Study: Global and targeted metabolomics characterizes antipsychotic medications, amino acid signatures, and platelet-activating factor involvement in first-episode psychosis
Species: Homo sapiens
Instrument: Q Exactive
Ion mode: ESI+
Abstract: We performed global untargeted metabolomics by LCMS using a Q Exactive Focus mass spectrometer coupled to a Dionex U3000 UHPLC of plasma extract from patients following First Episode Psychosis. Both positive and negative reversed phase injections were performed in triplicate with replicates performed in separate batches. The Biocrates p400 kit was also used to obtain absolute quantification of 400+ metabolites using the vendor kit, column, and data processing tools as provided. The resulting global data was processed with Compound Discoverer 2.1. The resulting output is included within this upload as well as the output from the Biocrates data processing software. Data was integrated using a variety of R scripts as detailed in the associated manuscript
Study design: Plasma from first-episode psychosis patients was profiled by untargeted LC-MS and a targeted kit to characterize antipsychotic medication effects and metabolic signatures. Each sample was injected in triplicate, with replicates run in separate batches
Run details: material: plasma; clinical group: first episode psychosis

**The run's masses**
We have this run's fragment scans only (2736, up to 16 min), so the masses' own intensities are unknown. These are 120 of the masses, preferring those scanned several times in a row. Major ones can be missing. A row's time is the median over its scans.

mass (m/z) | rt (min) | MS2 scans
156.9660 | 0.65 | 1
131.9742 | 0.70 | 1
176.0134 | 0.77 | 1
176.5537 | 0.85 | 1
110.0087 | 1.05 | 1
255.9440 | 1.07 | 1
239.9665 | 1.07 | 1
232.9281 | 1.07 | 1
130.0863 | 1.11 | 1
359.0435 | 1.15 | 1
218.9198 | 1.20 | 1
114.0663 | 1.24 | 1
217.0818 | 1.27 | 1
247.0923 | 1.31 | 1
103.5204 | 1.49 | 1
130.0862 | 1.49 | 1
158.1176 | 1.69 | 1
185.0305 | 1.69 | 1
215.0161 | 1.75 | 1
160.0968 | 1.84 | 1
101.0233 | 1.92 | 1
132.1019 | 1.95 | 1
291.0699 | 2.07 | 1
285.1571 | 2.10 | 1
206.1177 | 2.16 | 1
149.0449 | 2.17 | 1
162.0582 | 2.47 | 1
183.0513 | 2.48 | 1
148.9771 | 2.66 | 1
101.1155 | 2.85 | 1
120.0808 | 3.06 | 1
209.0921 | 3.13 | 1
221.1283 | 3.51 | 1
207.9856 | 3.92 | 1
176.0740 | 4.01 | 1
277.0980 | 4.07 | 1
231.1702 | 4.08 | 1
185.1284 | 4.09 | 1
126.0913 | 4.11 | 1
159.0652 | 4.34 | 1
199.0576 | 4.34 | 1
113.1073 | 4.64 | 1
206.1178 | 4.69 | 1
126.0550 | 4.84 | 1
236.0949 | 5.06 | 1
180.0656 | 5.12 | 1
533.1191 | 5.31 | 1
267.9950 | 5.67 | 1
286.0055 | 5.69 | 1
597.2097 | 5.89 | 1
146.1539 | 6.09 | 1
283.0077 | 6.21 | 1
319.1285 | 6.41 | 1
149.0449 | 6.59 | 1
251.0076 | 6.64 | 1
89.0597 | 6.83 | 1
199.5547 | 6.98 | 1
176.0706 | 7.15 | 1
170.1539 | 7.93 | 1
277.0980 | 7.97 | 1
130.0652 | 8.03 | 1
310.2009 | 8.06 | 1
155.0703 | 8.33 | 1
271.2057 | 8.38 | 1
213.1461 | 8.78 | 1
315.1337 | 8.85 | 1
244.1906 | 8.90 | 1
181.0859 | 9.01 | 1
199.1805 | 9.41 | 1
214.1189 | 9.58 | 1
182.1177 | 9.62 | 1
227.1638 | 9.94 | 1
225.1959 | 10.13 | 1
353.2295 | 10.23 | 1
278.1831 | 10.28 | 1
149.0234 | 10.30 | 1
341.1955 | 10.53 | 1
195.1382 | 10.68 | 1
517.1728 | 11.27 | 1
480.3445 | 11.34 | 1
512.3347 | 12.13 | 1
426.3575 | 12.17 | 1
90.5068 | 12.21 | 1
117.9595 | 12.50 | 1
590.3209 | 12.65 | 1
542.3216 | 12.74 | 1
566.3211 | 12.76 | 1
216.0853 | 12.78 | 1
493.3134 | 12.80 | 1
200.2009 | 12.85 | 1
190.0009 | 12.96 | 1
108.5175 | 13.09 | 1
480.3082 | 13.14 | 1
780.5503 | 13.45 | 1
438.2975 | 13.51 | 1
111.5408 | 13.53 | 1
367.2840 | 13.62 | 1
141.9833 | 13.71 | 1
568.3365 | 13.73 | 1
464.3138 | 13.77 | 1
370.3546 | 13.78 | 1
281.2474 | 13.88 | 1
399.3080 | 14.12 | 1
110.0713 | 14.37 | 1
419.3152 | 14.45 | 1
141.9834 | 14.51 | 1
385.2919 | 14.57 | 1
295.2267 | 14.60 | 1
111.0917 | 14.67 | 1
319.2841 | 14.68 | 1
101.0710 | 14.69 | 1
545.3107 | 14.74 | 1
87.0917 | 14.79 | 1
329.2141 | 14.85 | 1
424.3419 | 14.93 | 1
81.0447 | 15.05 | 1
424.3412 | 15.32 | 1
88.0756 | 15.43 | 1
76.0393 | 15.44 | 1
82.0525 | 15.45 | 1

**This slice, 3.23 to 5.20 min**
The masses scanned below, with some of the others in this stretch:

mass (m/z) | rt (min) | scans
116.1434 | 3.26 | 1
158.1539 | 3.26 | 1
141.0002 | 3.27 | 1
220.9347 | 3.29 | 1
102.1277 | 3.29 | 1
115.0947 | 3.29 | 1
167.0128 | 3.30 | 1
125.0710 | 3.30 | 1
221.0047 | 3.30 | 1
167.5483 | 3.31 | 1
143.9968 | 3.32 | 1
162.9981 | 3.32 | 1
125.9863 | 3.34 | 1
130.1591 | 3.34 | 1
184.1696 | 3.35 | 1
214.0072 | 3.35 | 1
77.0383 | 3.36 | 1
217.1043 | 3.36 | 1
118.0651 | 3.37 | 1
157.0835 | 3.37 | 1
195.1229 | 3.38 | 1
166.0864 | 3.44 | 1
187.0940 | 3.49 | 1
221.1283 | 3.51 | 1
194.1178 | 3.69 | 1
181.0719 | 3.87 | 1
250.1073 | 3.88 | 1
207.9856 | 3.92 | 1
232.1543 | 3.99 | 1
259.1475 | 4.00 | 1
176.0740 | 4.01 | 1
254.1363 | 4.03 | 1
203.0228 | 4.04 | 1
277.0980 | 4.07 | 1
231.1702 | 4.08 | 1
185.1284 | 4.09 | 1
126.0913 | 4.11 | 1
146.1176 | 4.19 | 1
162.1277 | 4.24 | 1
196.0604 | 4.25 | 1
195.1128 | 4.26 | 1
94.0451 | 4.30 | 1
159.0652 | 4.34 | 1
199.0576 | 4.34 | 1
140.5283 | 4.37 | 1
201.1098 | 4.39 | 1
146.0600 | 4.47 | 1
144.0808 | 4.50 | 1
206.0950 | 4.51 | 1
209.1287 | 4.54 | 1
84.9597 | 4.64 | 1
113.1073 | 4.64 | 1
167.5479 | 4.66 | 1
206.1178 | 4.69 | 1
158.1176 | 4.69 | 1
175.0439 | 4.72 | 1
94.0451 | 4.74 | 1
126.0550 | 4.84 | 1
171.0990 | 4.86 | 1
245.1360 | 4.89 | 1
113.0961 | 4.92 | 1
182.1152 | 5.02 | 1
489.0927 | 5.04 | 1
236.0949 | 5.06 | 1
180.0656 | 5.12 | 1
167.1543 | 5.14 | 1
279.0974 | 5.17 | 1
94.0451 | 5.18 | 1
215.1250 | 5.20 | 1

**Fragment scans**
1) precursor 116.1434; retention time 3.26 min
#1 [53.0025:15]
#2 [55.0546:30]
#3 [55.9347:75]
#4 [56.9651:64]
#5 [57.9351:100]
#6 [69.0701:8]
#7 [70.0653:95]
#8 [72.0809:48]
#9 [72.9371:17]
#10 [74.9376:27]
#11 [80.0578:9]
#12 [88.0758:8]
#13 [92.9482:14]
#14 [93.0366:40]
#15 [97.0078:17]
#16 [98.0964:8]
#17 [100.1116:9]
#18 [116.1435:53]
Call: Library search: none. No formula scored well. By mass alone: 100.1116 C6H14N+, 72.0809 C4H10N+.

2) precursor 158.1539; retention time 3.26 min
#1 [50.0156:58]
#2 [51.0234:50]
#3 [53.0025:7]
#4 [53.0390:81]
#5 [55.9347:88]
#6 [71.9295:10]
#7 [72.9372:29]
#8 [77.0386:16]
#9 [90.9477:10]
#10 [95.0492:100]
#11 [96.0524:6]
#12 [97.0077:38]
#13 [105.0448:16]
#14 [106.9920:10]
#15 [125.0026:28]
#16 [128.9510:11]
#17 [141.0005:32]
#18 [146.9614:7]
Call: Tentative composition C9H20NO+. The call may need more than this one scan. Much of the strong signal is not assigned to this ion.

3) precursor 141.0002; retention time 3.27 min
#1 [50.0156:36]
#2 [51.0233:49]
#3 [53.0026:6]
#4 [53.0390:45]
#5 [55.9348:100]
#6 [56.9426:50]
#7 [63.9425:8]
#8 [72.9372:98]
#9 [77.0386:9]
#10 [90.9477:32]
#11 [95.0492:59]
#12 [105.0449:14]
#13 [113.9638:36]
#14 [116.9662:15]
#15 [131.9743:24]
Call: The ion is C6H5O2S+. Much of the strong signal is not assigned to this ion.

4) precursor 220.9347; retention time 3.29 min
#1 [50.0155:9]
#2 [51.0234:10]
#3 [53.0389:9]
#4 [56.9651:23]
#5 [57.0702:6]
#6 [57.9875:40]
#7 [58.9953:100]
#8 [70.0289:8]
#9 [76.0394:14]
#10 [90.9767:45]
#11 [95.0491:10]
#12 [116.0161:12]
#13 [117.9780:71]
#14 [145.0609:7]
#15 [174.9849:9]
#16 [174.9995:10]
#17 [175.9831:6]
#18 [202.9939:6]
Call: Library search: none. No formula scored well.

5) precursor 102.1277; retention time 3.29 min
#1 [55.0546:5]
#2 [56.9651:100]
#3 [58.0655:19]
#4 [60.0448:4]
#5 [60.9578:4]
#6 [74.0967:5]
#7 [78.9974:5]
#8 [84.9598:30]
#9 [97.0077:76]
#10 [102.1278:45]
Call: Likely formula C6H15N ([M+H]+, ion C6H16N+). Much of the strong signal is not assigned to this ion.

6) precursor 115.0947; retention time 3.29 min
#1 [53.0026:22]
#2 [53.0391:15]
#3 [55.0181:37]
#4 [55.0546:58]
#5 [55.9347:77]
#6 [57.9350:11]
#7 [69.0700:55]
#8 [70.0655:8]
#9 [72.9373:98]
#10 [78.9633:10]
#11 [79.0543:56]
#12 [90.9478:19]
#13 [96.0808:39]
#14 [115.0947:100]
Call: The ion is C6H12NO+. What was isolated is the M+1 isotope of that ion.

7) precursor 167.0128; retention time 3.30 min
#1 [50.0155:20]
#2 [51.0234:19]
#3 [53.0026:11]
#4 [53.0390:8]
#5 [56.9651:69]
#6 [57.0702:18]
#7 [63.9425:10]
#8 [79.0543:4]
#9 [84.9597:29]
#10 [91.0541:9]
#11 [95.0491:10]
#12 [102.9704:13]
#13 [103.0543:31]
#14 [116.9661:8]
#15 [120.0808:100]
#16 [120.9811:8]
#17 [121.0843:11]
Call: Likely inorganic or metal-containing ion. This scan alone may not settle the call.

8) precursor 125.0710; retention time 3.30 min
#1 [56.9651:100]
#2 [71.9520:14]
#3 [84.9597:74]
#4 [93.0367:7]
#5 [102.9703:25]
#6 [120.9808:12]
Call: Tentative composition C6H9N2O+. The call may need more than this one scan. Much of the strong signal is not assigned to this ion.

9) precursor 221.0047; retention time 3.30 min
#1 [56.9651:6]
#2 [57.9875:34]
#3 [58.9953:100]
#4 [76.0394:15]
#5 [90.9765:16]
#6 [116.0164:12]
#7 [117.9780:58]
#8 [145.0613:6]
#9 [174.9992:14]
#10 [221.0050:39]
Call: Likely formula C6H8N2O3S2 ([M+H]+, ion C6H9N2O3S2+). Class: Carboxylic acids and derivatives.
Peaks: 221.0050 = C6H9N2O3S2+ precursor | 174.9992 = C5H7N2OS2+ (loss of CH2O2) | 145.0613 = C5H9N2O3+ (loss of CS2) | 117.9780 = C3H4NS2+ (loss of C3H5NO3) | 116.0164 = C4H6NOS+ (loss of C2H3NO2S) | 76.0394 = C2H6NO2+ (loss of C4H3NOS2) | 58.9953 = C2H3S+ (loss of C4H6N2O3S)
Possible structures for C6H8N2O3S2 [M+H]+ (probability): O=C(O)CNC(=O)C1CSC(=S)N1 0.33 | none of these 0.67

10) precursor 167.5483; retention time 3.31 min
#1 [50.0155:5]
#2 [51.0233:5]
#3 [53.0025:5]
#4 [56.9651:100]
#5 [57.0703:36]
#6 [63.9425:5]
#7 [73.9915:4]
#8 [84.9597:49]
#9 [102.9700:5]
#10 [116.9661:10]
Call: Likely inorganic or metal-containing ion.

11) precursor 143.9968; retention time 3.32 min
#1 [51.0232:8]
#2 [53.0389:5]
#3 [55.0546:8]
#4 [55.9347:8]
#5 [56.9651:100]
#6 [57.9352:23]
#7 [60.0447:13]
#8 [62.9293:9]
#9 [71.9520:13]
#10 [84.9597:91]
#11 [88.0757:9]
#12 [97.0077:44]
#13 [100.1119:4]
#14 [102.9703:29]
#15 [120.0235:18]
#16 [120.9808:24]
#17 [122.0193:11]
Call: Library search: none. No formula scored well.

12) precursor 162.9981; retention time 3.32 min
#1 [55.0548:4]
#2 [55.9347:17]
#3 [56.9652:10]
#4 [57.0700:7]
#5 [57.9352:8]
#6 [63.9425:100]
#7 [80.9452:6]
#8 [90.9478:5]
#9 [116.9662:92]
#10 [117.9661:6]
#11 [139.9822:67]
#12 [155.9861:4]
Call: Likely inorganic or metal-containing ion.

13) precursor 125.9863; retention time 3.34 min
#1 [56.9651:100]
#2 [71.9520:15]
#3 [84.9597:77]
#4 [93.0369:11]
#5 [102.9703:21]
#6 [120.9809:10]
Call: Likely inorganic or metal-containing ion.

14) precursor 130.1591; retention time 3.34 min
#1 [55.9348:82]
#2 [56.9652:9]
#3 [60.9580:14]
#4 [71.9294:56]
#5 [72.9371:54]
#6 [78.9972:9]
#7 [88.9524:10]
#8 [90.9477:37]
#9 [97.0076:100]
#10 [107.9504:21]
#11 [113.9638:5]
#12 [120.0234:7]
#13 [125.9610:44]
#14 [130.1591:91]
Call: Tentative composition C8H20N+. The call may need more than this one scan. Much of the strong signal is not assigned to this ion.

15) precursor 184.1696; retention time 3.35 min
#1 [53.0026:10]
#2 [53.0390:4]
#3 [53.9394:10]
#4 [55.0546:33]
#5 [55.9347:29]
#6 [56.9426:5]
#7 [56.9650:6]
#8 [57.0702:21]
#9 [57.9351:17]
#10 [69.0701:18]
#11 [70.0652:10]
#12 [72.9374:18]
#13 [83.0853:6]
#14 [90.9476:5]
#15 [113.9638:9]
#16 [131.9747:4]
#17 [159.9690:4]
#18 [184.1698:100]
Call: Likely formula C11H21NO ([M+H]+, ion C11H22NO+).

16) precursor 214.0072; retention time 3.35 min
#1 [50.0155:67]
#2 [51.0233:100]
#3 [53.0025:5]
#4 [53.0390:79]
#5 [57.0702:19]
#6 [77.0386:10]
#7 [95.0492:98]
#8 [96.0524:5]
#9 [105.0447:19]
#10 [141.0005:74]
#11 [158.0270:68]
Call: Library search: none. No formula scored well.

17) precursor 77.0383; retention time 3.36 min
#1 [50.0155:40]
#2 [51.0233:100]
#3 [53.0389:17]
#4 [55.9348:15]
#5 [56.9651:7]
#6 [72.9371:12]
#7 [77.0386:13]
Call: [M+H-H2O]+ of C6H6O; best candidate, uncertain: Phenol, Oc1ccccc1.
Peaks: 77.0386 = C6H5+ precursor | 51.0233 = C4H3+ (loss of C2H2) | 50.0155 = C4H2+•
Possible structures for C6H6O [M+H-H2O]+ (probability): Phenol, Oc1ccccc1 0.68 | none of these 0.32

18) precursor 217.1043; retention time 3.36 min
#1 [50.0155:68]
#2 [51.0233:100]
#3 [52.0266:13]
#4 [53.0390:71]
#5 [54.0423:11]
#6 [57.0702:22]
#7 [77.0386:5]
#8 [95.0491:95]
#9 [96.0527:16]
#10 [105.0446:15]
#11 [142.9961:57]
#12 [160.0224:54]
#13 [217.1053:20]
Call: Tentative composition C8H18NaO5+. This ion alone may not settle the call.
Peaks: 217.1053 = C8H18NaO5+ precursor | 95.0491 = C6H7O+ | 77.0386 = C6H5+ | 57.0702 = C4H9+ (loss of C4H9NaO5) | 53.0390 = C4H5+ | 51.0233 = C4H3+ | 50.0155 = C4H2+•

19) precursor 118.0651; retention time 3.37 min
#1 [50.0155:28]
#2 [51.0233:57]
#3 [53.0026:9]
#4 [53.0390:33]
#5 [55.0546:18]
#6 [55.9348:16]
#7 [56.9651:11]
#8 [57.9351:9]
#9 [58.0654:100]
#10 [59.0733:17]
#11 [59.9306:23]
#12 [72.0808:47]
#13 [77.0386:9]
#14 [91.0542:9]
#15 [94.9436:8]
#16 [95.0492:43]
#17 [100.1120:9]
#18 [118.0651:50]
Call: The ion is C8H8N+.

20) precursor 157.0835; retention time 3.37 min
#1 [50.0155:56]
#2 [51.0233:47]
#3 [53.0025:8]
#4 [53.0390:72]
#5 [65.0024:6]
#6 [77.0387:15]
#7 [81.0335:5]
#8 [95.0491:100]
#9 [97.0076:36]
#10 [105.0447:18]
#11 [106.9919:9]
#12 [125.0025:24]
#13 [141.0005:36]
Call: Tentative composition C6H14NaO3+. The call may need more than this one scan.

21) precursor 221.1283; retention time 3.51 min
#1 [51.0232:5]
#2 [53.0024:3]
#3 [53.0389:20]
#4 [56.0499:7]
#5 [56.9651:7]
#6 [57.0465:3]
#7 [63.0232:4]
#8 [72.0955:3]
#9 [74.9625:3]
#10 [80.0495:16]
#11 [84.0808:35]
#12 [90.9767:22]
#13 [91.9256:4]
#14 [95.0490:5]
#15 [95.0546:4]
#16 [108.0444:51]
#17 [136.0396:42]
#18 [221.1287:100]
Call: Likely formula C12H16N2O2 ([M+H]+, ion C12H17N2O2+).
Peaks: 221.1287 = C12H17N2O2+ precursor | 136.0396 = C7H6NO2+ (loss of C5H11N) | 108.0444 = C6H6NO+ (loss of C6H11NO) | 95.0490 = C6H7O+ (loss of C6H10N2O) | 84.0808 = C5H10N+ (loss of C7H7NO2) | 80.0495 = C5H6N+ (loss of C7H11NO2) | 63.0232 = C5H3+ (loss of C7H14N2O2) | 56.0499 = C3H6N+ (loss of C9H11NO2) | 53.0389 = C4H5+ (loss of C8H12N2O2) | 53.0024 = C3HO+ (loss of C9H16N2O) | 51.0232 = C4H3+ (loss of C8H14N2O2)
Possible structures for C12H16N2O2 [M+H]+ (probability): 4-(piperidin-1-ylamino)benzoic acid, O=C(O)c1ccc(NN2CCCCC2)cc1 0.06 | 1-[(2-nitrophenyl)methyl]piperidine, O=[N+]([O-])c1ccccc1CN1CCCCC1 0.05 | none of these 0.89

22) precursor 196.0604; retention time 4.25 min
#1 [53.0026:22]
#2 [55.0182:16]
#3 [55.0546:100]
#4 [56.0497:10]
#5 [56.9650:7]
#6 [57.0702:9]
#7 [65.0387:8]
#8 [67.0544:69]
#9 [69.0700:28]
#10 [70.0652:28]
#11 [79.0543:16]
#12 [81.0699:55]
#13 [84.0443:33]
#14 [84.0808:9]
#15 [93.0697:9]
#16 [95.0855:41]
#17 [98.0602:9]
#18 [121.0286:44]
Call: Likely formula C9H9NO4 ([M+H]+, ion C9H10NO4+).
Peaks: 121.0286 = C7H5O2+ (loss of C2H5NO2) | 98.0602 = C5H8NO+ (loss of C4H2O3) | 93.0697 = C7H9+ (loss of C2HNO4) | 84.0443 = C4H6NO+ (loss of C5H4O3) | 81.0699 = C6H9+ (loss of C3HNO4) | 79.0543 = C6H7+ (loss of C3H3NO4) | 67.0544 = C5H7+ (loss of C4H3NO4) | 65.0387 = C5H5+ (loss of C4H5NO4) | 56.0497 = C3H6N+ (loss of C6H4O4) | 55.0546 = C4H7+ (loss of C5H3NO4) | 55.0182 = C3H3O+ (loss of C6H7NO3) | 53.0026 = C3HO+ (loss of C6H9NO3)

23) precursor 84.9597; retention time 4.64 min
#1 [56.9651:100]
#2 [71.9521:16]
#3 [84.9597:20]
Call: Likely inorganic or metal-containing ion.

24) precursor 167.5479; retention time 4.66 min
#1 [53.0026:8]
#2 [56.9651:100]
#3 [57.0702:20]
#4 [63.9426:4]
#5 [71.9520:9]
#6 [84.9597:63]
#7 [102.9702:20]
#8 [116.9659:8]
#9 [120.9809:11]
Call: Likely inorganic or metal-containing ion.

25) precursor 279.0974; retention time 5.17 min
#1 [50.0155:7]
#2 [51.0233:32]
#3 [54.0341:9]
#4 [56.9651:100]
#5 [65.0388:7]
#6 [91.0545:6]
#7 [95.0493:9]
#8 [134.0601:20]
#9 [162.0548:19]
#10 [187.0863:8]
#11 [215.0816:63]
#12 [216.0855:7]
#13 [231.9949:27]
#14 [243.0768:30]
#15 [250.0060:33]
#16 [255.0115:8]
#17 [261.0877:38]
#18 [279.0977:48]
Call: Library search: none. No formula scored well. Precursor loses H2O to 261.0877, 2 H2O to 243.0768, CH2O2 + H2O to 215.0816. By mass alone: 95.0493 C6H7O+, 91.0545 C7H7+, 65.0388 C5H5+, 54.0341 C3H4N+, 51.0233 C4H3+.

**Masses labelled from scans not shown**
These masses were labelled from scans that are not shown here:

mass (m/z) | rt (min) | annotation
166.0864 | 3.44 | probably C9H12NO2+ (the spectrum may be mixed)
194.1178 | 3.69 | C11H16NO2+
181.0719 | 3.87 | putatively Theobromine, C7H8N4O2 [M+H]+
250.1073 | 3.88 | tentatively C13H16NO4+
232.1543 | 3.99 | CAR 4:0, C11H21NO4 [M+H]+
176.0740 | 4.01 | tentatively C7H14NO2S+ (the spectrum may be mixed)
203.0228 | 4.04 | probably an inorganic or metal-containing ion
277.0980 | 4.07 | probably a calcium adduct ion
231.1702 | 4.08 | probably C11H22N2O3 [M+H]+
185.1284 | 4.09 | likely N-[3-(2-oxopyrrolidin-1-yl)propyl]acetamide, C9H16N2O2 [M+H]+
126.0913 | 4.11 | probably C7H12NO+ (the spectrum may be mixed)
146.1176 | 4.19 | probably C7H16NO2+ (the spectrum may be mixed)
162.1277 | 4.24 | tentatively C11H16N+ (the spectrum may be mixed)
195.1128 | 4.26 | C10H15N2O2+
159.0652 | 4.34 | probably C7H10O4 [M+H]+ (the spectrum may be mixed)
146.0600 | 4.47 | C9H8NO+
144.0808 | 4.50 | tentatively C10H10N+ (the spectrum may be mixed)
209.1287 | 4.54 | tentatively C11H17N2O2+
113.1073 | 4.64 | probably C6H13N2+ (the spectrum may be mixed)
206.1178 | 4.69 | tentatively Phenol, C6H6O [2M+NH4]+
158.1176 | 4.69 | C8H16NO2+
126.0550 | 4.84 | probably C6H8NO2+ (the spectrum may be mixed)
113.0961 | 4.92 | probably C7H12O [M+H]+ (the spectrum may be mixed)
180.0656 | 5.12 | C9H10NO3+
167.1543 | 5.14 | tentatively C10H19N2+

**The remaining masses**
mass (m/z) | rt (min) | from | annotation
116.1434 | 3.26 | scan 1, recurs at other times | unassigned (perhaps background, or a peak's tail)
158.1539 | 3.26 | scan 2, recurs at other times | tentatively C9H20NO+ (the spectrum may be mixed) (perhaps background, or a peak's tail)
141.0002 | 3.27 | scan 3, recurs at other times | probably C6H5O2S+ (the spectrum may be mixed) (perhaps background, or a peak's tail)
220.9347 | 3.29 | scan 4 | unassigned
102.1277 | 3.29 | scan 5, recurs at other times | probably C6H15N [M+H]+ (the spectrum may be mixed) (perhaps background, or a peak's tail)
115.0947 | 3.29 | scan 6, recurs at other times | perhaps an isotope peak of C6H12NO+ (perhaps background, or a peak's tail)
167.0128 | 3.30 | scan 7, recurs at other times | probably an inorganic or metal-containing ion (perhaps background, or a peak's tail)
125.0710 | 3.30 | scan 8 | tentatively C6H9N2O+ (the spectrum may be mixed)
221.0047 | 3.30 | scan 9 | probably C6H8N2O3S2 [M+H]+
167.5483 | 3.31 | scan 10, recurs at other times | probably an inorganic or metal-containing ion (perhaps background, or a peak's tail)
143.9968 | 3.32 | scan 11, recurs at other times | unassigned (perhaps background, or a peak's tail)
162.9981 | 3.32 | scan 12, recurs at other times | probably an inorganic or metal-containing ion (perhaps background, or a peak's tail)
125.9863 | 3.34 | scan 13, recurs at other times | probably an inorganic or metal-containing ion (perhaps background, or a peak's tail)
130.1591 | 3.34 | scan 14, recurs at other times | tentatively C8H20N+ (the spectrum may be mixed) (perhaps background, or a peak's tail)
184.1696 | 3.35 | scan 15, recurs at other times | probably C11H21NO [M+H]+ (perhaps background, or a peak's tail)
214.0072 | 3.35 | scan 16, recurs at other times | unassigned (perhaps background, or a peak's tail)
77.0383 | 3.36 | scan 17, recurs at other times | tentatively Phenol, C6H6O [M+H-H2O]+ (perhaps background, or a peak's tail)
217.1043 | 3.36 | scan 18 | tentatively C8H18NaO5+
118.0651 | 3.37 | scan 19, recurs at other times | probably C8H8N+ (perhaps background, or a peak's tail)
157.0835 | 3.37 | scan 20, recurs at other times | tentatively C6H14NaO3+ (perhaps background, or a peak's tail)
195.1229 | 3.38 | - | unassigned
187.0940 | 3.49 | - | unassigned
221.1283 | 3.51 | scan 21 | probably C12H16N2O2 [M+H]+
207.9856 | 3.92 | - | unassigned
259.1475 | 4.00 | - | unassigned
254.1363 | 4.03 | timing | probably [M+Na]+ of the molecule that gives 232.1543 (CAR 4:0)
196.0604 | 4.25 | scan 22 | probably C9H9NO4 [M+H]+
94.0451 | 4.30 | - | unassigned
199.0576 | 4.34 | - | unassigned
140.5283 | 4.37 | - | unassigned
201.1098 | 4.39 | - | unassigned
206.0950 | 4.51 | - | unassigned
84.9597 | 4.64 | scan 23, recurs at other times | probably an inorganic or metal-containing ion (perhaps background, or a peak's tail)
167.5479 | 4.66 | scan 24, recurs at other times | probably an inorganic or metal-containing ion (perhaps background, or a peak's tail)
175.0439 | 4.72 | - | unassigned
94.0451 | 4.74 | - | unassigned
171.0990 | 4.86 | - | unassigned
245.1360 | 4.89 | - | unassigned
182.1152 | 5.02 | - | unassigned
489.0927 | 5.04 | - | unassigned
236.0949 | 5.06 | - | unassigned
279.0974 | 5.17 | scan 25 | unassigned
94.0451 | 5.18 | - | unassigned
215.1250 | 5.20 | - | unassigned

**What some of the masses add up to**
- At 3.99 min, 2 masses probably come from one molecule, CAR 4:0 (C11H21NO4): 232.1543 [M+H]+ and 254.1363 [M+Na]+.